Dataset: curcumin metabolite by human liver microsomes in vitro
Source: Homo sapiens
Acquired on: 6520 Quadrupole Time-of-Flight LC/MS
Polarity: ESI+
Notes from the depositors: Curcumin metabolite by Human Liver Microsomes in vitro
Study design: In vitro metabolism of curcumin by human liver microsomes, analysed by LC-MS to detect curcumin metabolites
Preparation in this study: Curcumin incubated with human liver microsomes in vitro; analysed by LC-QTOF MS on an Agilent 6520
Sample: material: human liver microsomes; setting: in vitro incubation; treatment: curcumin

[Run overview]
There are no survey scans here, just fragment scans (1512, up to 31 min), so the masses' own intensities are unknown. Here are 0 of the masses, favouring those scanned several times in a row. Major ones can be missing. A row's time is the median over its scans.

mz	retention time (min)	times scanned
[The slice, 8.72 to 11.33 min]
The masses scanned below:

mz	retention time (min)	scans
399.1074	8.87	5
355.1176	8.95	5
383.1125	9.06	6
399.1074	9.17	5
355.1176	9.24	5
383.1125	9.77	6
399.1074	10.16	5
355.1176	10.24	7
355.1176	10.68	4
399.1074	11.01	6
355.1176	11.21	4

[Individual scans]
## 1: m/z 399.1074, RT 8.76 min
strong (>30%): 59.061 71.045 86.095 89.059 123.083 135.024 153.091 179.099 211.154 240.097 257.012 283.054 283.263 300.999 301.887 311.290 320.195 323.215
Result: Low-mass fragments fit 153.091 C9H13O2+, 89.059 C4H9O2+, 86.095 C5H12N+, 59.061 C2H7N2+. Possible markers: 89.059 (polyethylene glycol unit).

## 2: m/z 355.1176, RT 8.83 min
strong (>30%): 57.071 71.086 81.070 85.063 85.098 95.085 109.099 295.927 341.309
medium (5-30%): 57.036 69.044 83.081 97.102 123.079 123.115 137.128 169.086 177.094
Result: Best ion formula, uncertain: C20H19O6+. Much of the strong signal is not assigned to this ion.

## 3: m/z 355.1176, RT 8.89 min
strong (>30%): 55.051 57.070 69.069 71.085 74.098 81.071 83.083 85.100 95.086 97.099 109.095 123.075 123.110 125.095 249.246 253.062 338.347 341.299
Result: Best ion formula, uncertain: C20H19O6+. Much of the strong signal is not assigned to this ion.

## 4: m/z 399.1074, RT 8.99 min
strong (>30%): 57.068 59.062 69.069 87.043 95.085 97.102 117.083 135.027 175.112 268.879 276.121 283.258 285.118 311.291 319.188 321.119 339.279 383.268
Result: Low-mass fragments fit 97.102 C7H13+, 95.085 C7H11+, 87.043 C4H7O2+.

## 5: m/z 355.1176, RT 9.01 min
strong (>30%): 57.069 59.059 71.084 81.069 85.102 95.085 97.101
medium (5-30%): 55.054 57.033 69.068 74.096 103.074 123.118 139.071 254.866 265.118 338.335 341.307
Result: Best ion formula, uncertain: C20H19O6+.

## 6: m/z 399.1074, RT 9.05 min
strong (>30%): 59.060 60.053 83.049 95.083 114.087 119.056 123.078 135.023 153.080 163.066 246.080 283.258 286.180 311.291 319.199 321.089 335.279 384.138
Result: Low-mass fragments fit 59.060 C2H7N2+.

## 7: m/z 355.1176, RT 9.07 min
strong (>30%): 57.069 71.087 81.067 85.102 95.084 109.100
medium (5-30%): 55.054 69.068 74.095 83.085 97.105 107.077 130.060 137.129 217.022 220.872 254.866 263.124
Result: Best ion formula, uncertain: C20H19O6+. Much of the strong signal is not assigned to this ion.

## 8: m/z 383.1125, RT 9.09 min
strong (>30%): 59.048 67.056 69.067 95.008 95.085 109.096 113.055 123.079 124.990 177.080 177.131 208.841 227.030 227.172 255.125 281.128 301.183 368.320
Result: Low-mass fragments fit 95.085 C7H11+, 59.048 C3H7O+.

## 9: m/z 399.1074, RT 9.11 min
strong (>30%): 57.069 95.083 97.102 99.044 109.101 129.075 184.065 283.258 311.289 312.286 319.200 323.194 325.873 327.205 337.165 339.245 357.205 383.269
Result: Low-mass fragments fit 109.101 C8H13+, 99.044 C5H7O2+, 97.102 C7H13+, 57.069 C4H9+.

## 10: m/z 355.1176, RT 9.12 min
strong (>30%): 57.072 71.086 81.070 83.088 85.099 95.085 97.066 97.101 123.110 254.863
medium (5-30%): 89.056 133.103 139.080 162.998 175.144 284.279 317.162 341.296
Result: Best ion formula, uncertain: C20H19O6+. Much of the strong signal is not assigned to this ion.

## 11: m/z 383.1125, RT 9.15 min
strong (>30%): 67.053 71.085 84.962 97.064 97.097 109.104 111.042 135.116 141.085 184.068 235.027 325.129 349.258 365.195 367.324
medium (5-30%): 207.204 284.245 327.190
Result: Low-mass fragments fit 135.116 C10H15+, 71.085 C5H11+.

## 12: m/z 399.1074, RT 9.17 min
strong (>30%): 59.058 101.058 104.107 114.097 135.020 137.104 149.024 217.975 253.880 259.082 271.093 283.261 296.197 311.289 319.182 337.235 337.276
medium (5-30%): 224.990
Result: Low-mass fragments fit 104.107 C5H14NO+. Possible markers: 104.107 (choline).

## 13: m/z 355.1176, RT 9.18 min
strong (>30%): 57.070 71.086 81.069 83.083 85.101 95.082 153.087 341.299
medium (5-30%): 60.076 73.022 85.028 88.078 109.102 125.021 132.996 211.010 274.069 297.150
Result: Best ion formula, uncertain: C20H19O6+. Much of the strong signal is not assigned to this ion.

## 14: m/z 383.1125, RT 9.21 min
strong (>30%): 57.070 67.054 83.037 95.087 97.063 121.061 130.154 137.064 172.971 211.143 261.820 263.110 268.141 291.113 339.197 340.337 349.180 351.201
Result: Best ion formula, uncertain: C21H19O7+. Much of the strong signal is not assigned to this ion.

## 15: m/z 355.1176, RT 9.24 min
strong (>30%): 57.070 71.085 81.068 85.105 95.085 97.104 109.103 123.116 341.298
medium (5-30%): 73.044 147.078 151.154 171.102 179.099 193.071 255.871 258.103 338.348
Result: Best ion formula, uncertain: C20H19O6+. Much of the strong signal is not assigned to this ion.

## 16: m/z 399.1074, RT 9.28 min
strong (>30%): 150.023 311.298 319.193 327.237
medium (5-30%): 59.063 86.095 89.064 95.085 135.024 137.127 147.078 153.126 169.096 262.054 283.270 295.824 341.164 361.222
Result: Low-mass fragments fit 95.085 C7H11+, 86.095 C5H12N+. Possible markers: 86.095 (leucine or isoleucine immonium).

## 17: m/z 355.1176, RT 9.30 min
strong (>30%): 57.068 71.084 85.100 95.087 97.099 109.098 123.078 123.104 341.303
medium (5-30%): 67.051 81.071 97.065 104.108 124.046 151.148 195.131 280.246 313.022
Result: Best ion formula, uncertain: C20H19O6+. This scan alone may not settle the call. Much of the strong signal is not assigned to this ion.

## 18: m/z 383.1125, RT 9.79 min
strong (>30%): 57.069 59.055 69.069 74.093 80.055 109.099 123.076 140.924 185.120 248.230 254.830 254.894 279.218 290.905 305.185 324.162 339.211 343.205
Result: Low-mass fragments fit 69.069 C5H9+, 57.069 C4H9+.

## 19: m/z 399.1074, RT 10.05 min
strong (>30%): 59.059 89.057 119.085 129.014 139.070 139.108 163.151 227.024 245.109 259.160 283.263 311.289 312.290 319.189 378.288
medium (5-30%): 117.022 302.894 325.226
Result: Low-mass fragments fit 119.085 C9H11+.

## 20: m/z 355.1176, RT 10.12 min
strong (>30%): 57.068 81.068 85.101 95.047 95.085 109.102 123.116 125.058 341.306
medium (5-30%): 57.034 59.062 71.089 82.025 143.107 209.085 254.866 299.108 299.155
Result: Best ion formula, uncertain: C20H19O6+. Much of the strong signal is not assigned to this ion.

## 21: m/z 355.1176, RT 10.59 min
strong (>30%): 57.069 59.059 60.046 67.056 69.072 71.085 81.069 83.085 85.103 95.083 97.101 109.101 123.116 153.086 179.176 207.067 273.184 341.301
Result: Best ion formula, uncertain: C20H19O6+. Much of the strong signal is not assigned to this ion.

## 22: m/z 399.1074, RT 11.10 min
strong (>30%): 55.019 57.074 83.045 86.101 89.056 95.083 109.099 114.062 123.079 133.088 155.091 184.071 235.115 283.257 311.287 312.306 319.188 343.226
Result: No annotation.

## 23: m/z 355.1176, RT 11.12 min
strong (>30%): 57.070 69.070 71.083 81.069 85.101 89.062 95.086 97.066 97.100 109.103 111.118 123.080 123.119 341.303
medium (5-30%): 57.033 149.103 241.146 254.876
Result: Best ion formula, uncertain: C20H19O6+. This scan alone may not settle the call. Much of the strong signal is not assigned to this ion.

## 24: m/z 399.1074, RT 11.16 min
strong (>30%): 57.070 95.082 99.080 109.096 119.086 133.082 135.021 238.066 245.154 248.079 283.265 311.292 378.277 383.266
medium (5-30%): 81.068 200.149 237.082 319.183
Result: Low-mass fragments fit 119.086 C9H11+, 57.070 C4H9+.

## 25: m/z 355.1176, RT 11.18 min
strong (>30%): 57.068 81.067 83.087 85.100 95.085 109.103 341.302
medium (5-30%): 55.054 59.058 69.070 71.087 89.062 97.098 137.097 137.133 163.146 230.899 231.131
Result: Low-mass fragments fit 95.085 C7H11+, 85.100 C6H13+, 69.070 C5H9+, 55.054 C4H7+.

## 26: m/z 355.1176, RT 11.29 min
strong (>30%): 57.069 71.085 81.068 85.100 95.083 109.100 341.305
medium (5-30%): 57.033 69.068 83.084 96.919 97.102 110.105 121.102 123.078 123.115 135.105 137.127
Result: Best ion formula, uncertain: C20H19O6+. Much of the strong signal is not assigned to this ion.

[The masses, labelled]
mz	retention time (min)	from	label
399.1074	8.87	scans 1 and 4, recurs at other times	unlabelled (perhaps background, or a peak's tail)
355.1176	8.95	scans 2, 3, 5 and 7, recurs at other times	tentatively C20H19O6+ (the spectrum may be mixed) (perhaps background, or a peak's tail)
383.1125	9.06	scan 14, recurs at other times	tentatively C21H19O7+ (the spectrum may be mixed) (perhaps background, or a peak's tail)
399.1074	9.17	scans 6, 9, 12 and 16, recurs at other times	unlabelled (perhaps background, or a peak's tail)
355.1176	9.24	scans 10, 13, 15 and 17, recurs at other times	tentatively C20H19O6+ (the spectrum may be mixed) (perhaps background, or a peak's tail)
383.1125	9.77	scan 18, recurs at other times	unlabelled (perhaps background, or a peak's tail)
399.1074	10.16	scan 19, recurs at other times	unlabelled (perhaps background, or a peak's tail)
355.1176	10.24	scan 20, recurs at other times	tentatively C20H19O6+ (the spectrum may be mixed) (perhaps background, or a peak's tail)
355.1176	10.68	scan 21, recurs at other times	tentatively C20H19O6+ (the spectrum may be mixed) (perhaps background, or a peak's tail)
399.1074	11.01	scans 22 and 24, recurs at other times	unlabelled (perhaps background, or a peak's tail)
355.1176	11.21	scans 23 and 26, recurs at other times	tentatively C20H19O6+ (the spectrum may be mixed) (perhaps background, or a peak's tail)